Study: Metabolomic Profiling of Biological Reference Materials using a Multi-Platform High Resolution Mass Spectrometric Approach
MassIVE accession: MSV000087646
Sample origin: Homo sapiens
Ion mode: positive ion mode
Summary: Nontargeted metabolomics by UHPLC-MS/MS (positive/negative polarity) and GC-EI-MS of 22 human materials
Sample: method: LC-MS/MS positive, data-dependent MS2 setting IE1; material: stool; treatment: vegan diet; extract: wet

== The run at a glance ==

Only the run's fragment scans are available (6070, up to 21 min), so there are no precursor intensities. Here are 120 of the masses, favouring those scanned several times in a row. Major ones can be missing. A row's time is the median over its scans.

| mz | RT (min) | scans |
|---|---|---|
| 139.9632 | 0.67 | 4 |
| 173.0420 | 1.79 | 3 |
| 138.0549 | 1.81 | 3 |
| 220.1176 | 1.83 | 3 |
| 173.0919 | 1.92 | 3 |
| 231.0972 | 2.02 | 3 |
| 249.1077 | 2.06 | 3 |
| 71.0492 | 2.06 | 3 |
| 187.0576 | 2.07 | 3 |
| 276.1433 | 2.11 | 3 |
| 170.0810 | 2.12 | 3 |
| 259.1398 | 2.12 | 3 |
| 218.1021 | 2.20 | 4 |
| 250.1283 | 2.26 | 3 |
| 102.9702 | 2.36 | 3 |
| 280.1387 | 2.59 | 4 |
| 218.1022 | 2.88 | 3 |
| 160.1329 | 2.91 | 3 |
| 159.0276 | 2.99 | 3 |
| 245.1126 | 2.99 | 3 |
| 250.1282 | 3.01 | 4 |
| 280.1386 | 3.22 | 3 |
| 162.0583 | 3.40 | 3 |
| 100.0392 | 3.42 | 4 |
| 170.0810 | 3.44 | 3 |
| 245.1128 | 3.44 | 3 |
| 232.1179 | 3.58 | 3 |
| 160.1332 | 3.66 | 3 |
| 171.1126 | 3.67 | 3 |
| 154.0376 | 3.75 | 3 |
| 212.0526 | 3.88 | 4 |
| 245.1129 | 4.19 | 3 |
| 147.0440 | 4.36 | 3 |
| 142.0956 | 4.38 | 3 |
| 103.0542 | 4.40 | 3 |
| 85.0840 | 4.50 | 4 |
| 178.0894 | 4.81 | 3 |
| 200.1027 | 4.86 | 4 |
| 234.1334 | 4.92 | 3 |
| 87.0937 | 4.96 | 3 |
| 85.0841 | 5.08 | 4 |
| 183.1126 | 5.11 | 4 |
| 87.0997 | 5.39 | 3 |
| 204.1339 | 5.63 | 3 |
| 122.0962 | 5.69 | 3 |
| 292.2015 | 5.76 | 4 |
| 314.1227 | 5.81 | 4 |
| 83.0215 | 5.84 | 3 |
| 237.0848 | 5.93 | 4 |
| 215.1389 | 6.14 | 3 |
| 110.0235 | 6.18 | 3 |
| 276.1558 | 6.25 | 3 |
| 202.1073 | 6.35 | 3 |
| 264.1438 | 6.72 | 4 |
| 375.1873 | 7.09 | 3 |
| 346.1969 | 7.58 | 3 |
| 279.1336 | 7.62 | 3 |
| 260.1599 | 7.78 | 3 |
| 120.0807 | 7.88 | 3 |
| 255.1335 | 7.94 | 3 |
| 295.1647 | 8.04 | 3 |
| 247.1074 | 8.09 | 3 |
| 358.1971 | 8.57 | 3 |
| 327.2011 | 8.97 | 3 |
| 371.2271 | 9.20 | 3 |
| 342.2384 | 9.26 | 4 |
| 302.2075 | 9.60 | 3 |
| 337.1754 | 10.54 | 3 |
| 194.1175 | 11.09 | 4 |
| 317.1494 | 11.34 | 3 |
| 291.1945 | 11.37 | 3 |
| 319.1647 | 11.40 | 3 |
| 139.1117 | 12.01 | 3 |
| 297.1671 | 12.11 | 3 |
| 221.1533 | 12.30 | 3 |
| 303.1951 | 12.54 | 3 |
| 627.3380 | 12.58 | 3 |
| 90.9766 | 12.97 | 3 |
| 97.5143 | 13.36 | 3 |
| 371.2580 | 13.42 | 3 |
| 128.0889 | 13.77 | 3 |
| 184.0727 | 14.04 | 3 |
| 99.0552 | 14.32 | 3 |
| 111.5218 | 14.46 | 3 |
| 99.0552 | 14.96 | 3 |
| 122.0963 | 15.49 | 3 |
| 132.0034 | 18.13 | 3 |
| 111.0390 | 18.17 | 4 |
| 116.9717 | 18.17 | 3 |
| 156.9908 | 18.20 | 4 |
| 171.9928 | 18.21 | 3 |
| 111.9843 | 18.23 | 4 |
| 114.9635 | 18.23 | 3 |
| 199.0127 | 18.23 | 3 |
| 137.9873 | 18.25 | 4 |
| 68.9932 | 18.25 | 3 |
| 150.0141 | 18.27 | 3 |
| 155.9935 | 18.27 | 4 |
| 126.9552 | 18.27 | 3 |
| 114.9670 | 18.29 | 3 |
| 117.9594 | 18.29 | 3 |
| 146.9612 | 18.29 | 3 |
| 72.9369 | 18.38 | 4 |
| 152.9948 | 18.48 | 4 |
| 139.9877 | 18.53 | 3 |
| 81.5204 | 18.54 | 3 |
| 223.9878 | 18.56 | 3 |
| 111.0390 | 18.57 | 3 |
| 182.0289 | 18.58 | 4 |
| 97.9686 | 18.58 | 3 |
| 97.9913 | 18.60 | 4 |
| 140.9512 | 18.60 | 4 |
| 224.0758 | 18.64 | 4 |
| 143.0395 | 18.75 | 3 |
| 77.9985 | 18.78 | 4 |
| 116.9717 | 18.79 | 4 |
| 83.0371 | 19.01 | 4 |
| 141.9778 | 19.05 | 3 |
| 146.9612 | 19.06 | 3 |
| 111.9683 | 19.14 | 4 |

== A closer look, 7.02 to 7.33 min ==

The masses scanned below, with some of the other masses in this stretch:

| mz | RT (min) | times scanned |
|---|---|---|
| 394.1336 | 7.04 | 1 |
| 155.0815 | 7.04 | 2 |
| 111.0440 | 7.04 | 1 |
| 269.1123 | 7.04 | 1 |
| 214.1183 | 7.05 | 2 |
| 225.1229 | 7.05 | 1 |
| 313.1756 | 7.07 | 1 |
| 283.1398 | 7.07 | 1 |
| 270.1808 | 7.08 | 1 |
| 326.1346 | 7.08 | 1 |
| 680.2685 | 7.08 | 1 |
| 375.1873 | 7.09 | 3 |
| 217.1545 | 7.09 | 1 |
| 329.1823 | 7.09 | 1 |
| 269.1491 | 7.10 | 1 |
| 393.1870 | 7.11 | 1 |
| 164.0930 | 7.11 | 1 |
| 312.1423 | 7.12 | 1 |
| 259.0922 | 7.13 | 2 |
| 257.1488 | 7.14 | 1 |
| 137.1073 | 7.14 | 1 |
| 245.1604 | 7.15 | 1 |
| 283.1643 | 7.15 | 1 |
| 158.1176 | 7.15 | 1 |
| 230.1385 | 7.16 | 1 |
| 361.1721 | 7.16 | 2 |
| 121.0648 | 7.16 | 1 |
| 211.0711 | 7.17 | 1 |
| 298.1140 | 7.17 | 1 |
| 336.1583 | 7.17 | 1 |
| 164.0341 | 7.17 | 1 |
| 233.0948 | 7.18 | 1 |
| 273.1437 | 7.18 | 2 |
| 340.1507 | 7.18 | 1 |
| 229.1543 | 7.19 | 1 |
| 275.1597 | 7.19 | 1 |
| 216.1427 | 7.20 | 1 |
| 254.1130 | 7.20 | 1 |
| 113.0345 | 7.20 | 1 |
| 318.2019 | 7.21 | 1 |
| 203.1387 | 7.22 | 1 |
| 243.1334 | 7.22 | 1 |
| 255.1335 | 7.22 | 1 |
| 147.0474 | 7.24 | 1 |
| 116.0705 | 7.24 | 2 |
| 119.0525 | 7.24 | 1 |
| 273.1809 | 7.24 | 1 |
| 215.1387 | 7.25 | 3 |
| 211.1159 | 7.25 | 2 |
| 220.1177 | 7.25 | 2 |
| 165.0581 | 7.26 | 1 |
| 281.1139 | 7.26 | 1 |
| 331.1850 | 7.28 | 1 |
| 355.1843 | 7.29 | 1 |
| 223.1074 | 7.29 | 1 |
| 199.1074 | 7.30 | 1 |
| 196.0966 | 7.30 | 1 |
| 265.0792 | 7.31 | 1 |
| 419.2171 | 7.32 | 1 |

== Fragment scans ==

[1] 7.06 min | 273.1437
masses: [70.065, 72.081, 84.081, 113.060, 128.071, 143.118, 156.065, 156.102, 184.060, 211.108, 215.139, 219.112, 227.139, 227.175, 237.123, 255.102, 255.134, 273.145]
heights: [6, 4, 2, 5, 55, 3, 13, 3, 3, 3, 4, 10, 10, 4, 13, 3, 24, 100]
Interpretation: Ion formula C12H21N2O5+; adduct and structure open. (p = 0.99).
Peak assignments: 273.145 = C12H21N2O5+ (precursor); 255.134 = C12H19N2O4+ loss of H2O; 237.123 = C12H17N2O3+ loss of 2 H2O; 227.139 = C11H19N2O3+ loss of CH2O2; 219.112 = C12H15N2O2+ loss of 3 H2O; 215.139 = C10H19N2O3+ loss of C2H2O2; 211.108 = C10H15N2O3+ loss of C2H6O2; 184.060 = C8H10NO4+ loss of C4H11NO; 156.102 = C8H14NO2+; 156.065 = C7H10NO3+; 143.118 = C7H15N2O+; 128.071 = C6H10NO2+; 113.060 = C6H9O2+; 84.081 = C5H10N+; 72.081 = C4H10N+; 70.065 = C4H8N+

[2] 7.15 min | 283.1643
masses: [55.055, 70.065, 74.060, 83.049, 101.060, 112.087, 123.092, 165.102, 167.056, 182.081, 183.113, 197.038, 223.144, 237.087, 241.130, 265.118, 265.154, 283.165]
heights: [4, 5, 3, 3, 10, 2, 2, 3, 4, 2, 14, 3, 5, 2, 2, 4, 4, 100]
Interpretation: Ion formula probably C14H23N2O4+. A better scan would help confirm this. (p = 0.87).
Peak assignments: 283.165 = C14H23N2O4+ (precursor); 265.154 = C14H21N2O3+ loss of H2O; 241.130 = C12H19NO4+•; 223.144 = C12H19N2O2+ loss of C2H4O2; 183.113 = C9H15N2O2+; 182.081 = C9H12NO3+; 165.102 = C9H13N2O+; 123.092 = C7H11N2+; 101.060 = C5H9O2+; 83.049 = C5H7O+; 74.060 = C3H8NO+; 70.065 = C4H8N+; 55.055 = C4H7+

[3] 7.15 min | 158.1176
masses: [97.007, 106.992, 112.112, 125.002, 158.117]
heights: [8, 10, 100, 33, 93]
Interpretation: Ion formula C8H16NO2+; adduct and structure open. (p = 0.99). Likely class: Carboxylic acids and derivatives.
Structure candidates for C8H15NO2 [M+H]+, most likely first: 2-aminooct-5-enoic acid, CCC=CCCC(N)C(=O)O (0.14); 5-propylpyrrolidine-2-carboxylic acid, CCCC1CCC(C(=O)O)N1 (0.04); not listed (0.82)
Peak assignments: 158.117 = C8H16NO2+ (precursor); 112.112 = C7H14N+ loss of CH2O2

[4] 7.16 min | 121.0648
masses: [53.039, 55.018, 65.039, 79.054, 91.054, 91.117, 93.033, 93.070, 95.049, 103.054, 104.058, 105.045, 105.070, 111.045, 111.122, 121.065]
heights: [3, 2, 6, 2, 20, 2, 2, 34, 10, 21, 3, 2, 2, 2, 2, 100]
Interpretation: Ion formula C8H9O+; adduct and structure open. (p = 1.00). Likely class: Benzene and substituted derivatives.
Peak assignments: 121.065 = C8H9O+ (precursor); 103.054 = C8H7+ loss of H2O; 95.049 = C6H7O+ loss of C2H2; 93.070 = C7H9+ loss of CO; 93.033 = C6H5O+ loss of C2H4; 91.054 = C7H7+ loss of CH2O; 79.054 = C6H7+ loss of C2H2O; 65.039 = C5H5+ loss of C3H4O; 55.018 = C3H3O+ loss of C5H6; 53.039 = C4H5+ loss of C4H4O

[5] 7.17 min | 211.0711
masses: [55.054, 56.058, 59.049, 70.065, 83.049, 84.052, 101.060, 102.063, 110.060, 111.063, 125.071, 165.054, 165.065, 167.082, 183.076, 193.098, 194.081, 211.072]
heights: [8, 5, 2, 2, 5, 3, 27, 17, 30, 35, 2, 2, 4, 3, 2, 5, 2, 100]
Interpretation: Ion formula probably C9H11N2O4+. (p = 0.51).
Peak assignments: 211.072 = C9H11N2O4+ (precursor); 183.076 = C8H11N2O3+ loss of CO; 167.082 = C8H11N2O2+ loss of CO2; 165.065 = C8H9N2O2+ loss of CH2O2; 125.071 = C6H9N2O+ loss of C3H2O3; 110.060 = C6H8NO+; 101.060 = C5H9O2+; 83.049 = C5H7O+; 70.065 = C4H8N+; 59.049 = C3H7O+; 55.054 = C4H7+

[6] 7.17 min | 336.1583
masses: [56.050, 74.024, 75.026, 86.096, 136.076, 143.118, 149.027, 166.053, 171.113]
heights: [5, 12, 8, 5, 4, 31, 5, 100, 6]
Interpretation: C13H26N3O5S+; most likely C13H25N3O5S as [M+H]+. No structure assigned. (p = 0.99). Likely class: Polypeptides.
Structure candidates for C13H25N3O5S [M+H]+, most likely first: CC(C)CC(NC(=O)CN)C(=O)NC(CCS(C)=O)C(=O)O (in silico) (0.05); CCC(C)C(NC(=O)CN)C(=O)NC(CCS(C)=O)C(=O)O (in silico) (0.05); not listed (0.90)
Peak assignments: 171.113 = C8H15N2O2+; 166.053 = C5H12NO3S+; 149.027 = C5H9O3S+; 143.118 = C7H15N2O+; 136.076 = C8H10NO+; 86.096 = C5H12N+; 75.026 = C3H7S+; 74.024 = C2H4NO2+; 56.050 = C3H6N+

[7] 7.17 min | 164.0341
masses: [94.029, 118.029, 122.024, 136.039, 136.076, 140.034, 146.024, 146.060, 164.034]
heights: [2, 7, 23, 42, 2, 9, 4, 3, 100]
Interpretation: C8H6NO3+; most likely C8H5NO3 as [M+H]+. No structure assigned. (p = 0.99).
Peak assignments: 164.034 = C8H6NO3+ (precursor); 136.039 = C7H6NO2+ loss of CO; 122.024 = C6H4NO2+ loss of C2H2O; 118.029 = C7H4NO+ loss of CH2O2; 94.029 = C5H4NO+ loss of C3H2O2

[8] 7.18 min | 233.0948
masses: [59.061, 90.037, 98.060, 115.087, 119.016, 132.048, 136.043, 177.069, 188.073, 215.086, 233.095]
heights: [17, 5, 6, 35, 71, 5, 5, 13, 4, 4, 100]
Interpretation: Ion formula probably C9H17N2O3S+. (p = 0.51).
Peak assignments: 233.095 = C9H17N2O3S+ (precursor); 215.086 = C9H15N2O2S+ loss of H2O; 188.073 = C8H14NO2S+ loss of CH3NO; 177.069 = C6H13N2O2S+ loss of C3H4O; 136.043 = C4H10NO2S+ loss of C5H7NO; 132.048 = C5H10NOS+; 119.016 = C4H7O2S+; 115.087 = C5H11N2O+; 98.060 = C5H8NO+; 90.037 = C3H8NS+; 59.061 = C2H7N2+

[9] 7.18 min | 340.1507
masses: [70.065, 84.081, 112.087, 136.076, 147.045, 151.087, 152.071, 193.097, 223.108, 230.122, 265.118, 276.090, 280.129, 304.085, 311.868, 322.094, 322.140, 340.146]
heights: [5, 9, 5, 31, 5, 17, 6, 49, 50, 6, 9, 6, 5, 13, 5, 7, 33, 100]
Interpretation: Formula candidates: C15H22N3O6+, score 0.13. Mass differences fit H2O to 322.140, C2H4O2 to 280.129. Low-mass fragments fit 152.071 C8H10NO2+, 151.087 C8H11N2O+, 136.076 C8H10NO+, 84.081 C5H10N+, 70.065 C4H8N+. Commonly read as 136.076 (tyrosine immonium), 84.081 (lysine or pipecolate immonium), though other structures fit.

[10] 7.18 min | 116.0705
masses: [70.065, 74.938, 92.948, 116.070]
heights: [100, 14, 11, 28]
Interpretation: Ion formula C5H10NO2+; adduct and structure open. May be an in-source fragment. (p = 0.99).
Peak assignments: 116.070 = C5H10NO2+ (precursor); 70.065 = C4H8N+ loss of CH2O2

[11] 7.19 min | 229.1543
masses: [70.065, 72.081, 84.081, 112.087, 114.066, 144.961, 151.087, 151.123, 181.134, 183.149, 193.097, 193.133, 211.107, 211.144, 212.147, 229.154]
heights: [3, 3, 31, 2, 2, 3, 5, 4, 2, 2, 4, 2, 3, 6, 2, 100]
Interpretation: C11H21N2O3+; most likely C11H20N2O3 as [M+H]+. No structure assigned. (p = 0.83).
Peak assignments: 229.154 = C11H21N2O3+ (precursor); 211.144 = C11H19N2O2+ loss of H2O; 193.133 = C11H17N2O+ loss of 2 H2O; 183.149 = C10H19N2O+ loss of CH2O2; 181.134 = C10H17N2O+ loss of CH4O2; 151.123 = C9H15N2+ loss of C2H6O3; 151.087 = C8H11N2O+; 84.081 = C5H10N+; 72.081 = C4H10N+; 70.065 = C4H8N+

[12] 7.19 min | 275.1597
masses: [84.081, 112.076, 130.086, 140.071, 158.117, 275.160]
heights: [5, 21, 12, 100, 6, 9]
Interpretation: C12H23N2O5+; most likely C12H22N2O5 as [M+H]+. No structure assigned. (p = 0.79).
Structure candidates for C12H22N2O5 [M+H]+, most likely first: CC(C)C(NCC(=O)NC(C(=O)O)C(C)C)C(=O)O (0.17); not listed (0.83)
Peak assignments: 275.160 = C12H23N2O5+ (precursor); 158.117 = C8H16NO2+; 140.071 = C7H10NO2+; 130.086 = C6H12NO2+; 112.076 = C6H10NO+; 84.081 = C5H10N+

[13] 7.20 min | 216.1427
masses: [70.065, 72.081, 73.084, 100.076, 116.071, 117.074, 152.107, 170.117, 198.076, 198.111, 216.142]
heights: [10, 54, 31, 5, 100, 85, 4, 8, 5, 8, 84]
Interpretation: [M+H]+ of C10H18N2O3; probably Valylproline, CC(C)C(N)C(=O)N1CCCC1C(=O)O or a near isomer. What was isolated is the M+1 isotope of that ion. (p = 0.71)

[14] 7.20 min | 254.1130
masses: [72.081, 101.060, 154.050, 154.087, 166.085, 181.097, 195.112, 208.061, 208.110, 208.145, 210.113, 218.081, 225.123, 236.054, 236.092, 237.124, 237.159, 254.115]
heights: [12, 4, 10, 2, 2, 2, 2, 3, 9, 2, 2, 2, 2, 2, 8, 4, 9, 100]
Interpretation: Low-mass fragments fit 154.087 C8H12NO2+, 154.050 C7H8NO3+, 101.060 C5H9O2+, 72.081 C4H10N+.

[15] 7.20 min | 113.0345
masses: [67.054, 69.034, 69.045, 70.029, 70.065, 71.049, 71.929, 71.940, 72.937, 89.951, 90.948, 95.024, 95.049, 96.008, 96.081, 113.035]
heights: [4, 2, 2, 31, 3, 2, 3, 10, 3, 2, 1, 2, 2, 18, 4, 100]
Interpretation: Tentatively Uracil, O=c1cc[nH]c(=O)[nH]1 (C4H4N2O2, [M+H]+). (p = 0.63).
Structure candidates for C4H4N2O2 [M+H]+, most likely first: Uracil, O=c1cc[nH]c(=O)[nH]1 (0.63); not listed (0.37)
Peak assignments: 113.035 = C4H5N2O2+ (precursor); 96.008 = C4H2NO2+ loss of NH3; 95.024 = C4H3N2O+ loss of H2O; 70.029 = C3H4NO+ loss of HNCO; 69.045 = C3H5N2+ loss of CO2

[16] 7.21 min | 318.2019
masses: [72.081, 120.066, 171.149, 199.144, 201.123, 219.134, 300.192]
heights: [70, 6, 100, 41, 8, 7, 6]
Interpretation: C14H28N3O5+; most likely C14H27N3O5 as [M+H]+. No structure assigned. (p = 0.95).
Peak assignments: 300.192 = C14H26N3O4+ loss of H2O; 219.134 = C9H19N2O4+ loss of C5H9NO; 201.123 = C9H17N2O3+; 199.144 = C10H19N2O2+; 171.149 = C9H19N2O+; 120.066 = C4H10NO3+; 72.081 = C4H10N+

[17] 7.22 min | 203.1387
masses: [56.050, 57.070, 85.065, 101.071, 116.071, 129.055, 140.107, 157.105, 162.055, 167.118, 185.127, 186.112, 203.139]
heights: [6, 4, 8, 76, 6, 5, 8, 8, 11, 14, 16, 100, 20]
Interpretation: Ion formula C9H19N2O3+; adduct and structure open. (p = 1.00). Likely class: Carboxylic acids and derivatives.
Peak assignments: 203.139 = C9H19N2O3+ (precursor); 186.112 = C9H16NO3+ loss of NH3; 185.127 = C9H17N2O2+ loss of H2O; 167.118 = C9H15N2O+ loss of 2 H2O; 140.107 = C8H14NO+ loss of CH5NO2; 129.055 = C6H9O3+ loss of C3H10N2; 116.071 = C5H10NO2+ loss of C4H9NO; 101.071 = C4H9N2O+; 85.065 = C5H9O+; 57.070 = C4H9+; 56.050 = C3H6N+

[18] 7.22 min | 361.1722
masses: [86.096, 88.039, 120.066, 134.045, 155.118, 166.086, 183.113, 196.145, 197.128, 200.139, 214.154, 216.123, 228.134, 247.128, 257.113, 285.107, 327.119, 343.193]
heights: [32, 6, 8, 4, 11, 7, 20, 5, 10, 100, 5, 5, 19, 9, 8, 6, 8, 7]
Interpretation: C14H25N4O7+; most likely C14H24N4O7 as [M+H]+. No structure assigned. (p = 0.98).
Peak assignments: 285.107 = C12H17N2O6+ loss of C2H8N2O; 257.113 = C11H17N2O5+; 247.128 = C10H19N2O5+; 228.134 = C10H18N3O3+; 216.123 = C10H18NO4+; 214.154 = C10H20N3O2+; 200.139 = C9H18N3O2+; 197.128 = C10H17N2O2+; 196.145 = C10H18N3O+; 183.113 = C9H15N2O2+; 166.086 = C9H12NO2+; 155.118 = C8H15N2O+; 134.045 = C4H8NO4+; 120.066 = C4H10NO3+; 88.039 = C3H6NO2+; 86.096 = C5H12N+

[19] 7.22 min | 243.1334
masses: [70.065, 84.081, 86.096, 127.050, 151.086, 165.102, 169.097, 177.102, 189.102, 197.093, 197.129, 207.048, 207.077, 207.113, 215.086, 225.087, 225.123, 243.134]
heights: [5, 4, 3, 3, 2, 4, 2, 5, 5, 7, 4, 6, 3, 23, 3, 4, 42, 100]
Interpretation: Ion formula probably C11H19N2O4+. (p = 0.78).
Peak assignments: 243.134 = C11H19N2O4+ (precursor); 225.123 = C11H17N2O3+ loss of H2O; 207.113 = C11H15N2O2+ loss of 2 H2O; 197.129 = C10H17N2O2+ loss of CH2O2; 189.102 = C11H13N2O+ loss of 3 H2O; 177.102 = C10H13N2O+; 169.097 = C8H13N2O2+ loss of C3H6O2; 165.102 = C9H13N2O+ loss of C2H6O3; 151.086 = C8H11N2O+ loss of C3H8O3; 127.050 = C5H7N2O2+; 86.096 = C5H12N+; 84.081 = C5H10N+; 70.065 = C4H8N+

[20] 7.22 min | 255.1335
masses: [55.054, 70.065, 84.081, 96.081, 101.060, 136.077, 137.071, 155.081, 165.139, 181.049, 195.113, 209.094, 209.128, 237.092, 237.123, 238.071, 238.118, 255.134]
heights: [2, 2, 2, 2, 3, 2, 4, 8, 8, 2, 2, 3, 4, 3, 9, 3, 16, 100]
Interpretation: Ion formula probably C12H19N2O4+. (p = 0.81).
Peak assignments: 255.134 = C12H19N2O4+ (precursor); 237.123 = C12H17N2O3+ loss of H2O; 209.128 = C11H17N2O2+ loss of CH2O2; 195.113 = C10H15N2O2+ loss of C2H4O2; 181.049 = C9H9O4+ loss of C3H10N2; 165.139 = C10H17N2+ loss of C2H2O4; 155.081 = C7H11N2O2+; 137.071 = C7H9N2O+; 136.077 = C8H10NO+; 101.060 = C5H9O2+; 96.081 = C6H10N+; 84.081 = C5H10N+; 70.065 = C4H8N+; 55.054 = C4H7+

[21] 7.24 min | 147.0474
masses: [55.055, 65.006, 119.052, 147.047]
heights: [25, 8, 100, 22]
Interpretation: Ion formula C6H11O2S+; adduct and structure open. (p = 0.99).
Peak assignments: 147.047 = C6H11O2S+ (precursor); 119.052 = C5H11OS+ loss of CO; 65.006 = CH5OS+ loss of C5H6O; 55.055 = C4H7+ loss of C2H4O2S

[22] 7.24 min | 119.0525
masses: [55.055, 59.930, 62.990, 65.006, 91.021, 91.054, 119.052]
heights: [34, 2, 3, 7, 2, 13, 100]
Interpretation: C5H11OS+; most likely C5H10OS as [M+H]+. No structure assigned. (p = 0.76).
Peak assignments: 119.052 = C5H11OS+ (precursor); 91.021 = C3H7OS+ loss of C2H4; 65.006 = CH5OS+ loss of C4H6; 62.990 = CH3OS+ loss of C4H8; 55.055 = C4H7+ loss of CH4OS

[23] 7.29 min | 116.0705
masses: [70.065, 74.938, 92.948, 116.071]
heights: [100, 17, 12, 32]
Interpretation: Ion formula C5H10NO2+; adduct and structure open. May be an in-source fragment. (p = 1.00).
Peak assignments: 116.071 = C5H10NO2+ (precursor); 70.065 = C4H8N+ loss of CH2O2

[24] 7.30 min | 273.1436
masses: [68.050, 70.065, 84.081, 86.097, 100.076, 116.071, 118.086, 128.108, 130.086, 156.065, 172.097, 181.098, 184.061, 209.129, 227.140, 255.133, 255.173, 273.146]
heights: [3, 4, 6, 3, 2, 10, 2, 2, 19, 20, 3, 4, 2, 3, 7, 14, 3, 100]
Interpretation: C12H21N2O5+; most likely C12H20N2O5 as [M+H]+. No structure assigned. (p = 0.93). Likely class: Carboxylic acids and derivatives.
Peak assignments: 273.146 = C12H21N2O5+ (precursor); 255.133 = C12H19N2O4+ loss of H2O; 209.129 = C11H17N2O2+ loss of CH2O2 + H2O; 184.061 = C8H10NO4+ loss of C4H11NO; 172.097 = C8H14NO3+; 156.065 = C7H10NO3+; 130.086 = C6H12NO2+; 128.108 = C7H14NO+; 118.086 = C5H12NO2+; 116.071 = C5H10NO2+; 100.076 = C5H10NO+; 86.097 = C5H12N+; 84.081 = C5H10N+; 70.065 = C4H8N+; 68.050 = C4H6N+

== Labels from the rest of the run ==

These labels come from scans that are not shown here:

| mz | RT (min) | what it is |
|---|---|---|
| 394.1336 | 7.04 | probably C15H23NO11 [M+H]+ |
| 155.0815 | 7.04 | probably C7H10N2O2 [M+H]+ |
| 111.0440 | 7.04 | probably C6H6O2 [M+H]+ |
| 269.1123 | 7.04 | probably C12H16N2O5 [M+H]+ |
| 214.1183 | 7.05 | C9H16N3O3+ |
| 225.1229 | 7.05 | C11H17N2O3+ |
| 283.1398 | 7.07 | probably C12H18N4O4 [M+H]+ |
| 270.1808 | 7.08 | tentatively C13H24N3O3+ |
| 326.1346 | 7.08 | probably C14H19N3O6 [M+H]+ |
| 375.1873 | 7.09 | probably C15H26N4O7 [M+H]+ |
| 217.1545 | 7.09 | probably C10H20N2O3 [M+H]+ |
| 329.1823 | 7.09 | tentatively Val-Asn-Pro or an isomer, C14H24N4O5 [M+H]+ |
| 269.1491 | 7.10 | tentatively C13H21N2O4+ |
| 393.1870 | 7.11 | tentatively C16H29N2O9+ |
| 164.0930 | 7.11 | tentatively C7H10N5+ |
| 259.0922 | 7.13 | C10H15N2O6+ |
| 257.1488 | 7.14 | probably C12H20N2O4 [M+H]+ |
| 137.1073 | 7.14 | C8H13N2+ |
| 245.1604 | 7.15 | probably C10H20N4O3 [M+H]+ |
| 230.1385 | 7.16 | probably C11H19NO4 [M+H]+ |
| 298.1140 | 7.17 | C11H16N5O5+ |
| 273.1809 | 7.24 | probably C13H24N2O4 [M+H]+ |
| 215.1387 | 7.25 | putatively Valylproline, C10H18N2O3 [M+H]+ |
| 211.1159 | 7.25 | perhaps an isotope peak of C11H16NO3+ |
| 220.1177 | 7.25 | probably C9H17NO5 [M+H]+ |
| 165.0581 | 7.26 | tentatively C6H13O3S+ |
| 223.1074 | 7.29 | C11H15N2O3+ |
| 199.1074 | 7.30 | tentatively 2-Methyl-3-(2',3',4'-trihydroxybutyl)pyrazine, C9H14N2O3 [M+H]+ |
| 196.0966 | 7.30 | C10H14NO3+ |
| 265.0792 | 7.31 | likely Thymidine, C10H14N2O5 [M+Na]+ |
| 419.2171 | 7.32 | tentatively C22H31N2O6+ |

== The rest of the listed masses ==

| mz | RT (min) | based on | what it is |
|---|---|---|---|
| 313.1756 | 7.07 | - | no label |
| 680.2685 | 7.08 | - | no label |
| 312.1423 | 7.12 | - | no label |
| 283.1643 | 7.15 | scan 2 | tentatively C14H23N2O4+ |
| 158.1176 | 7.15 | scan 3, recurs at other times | C8H16NO2+ (perhaps background, or a peak's tail) |
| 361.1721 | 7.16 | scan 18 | probably C14H24N4O7 [M+H]+ |
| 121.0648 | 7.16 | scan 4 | C8H9O+ |
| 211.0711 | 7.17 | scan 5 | tentatively C9H11N2O4+ |
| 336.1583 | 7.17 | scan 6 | probably C13H25N3O5S [M+H]+ |
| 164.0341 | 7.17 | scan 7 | probably C8H5NO3 [M+H]+ |
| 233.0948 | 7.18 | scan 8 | tentatively C9H17N2O3S+ |
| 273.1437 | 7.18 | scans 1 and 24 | probably C12H20N2O5 [M+H]+ |
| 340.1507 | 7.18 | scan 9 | no label |
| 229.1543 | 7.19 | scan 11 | probably C11H20N2O3 [M+H]+ |
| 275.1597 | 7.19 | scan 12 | probably C12H22N2O5 [M+H]+ |
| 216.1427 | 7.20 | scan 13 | perhaps an isotope peak of C10H19N2O3+ |
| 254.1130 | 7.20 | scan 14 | no label |
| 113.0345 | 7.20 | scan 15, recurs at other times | tentatively Uracil, C4H4N2O2 [M+H]+ (perhaps background, or a peak's tail) |
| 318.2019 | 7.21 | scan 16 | probably C14H27N3O5 [M+H]+ |
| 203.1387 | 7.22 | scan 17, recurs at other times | C9H19N2O3+ (perhaps background, or a peak's tail) |
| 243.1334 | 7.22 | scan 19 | tentatively C11H19N2O4+ |
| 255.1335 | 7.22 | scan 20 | tentatively C12H19N2O4+ |
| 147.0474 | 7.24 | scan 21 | C6H11O2S+ |
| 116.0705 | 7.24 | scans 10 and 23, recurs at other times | C5H10NO2+ (perhaps background, or a peak's tail) |
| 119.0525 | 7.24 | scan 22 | probably C5H10OS [M+H]+ |
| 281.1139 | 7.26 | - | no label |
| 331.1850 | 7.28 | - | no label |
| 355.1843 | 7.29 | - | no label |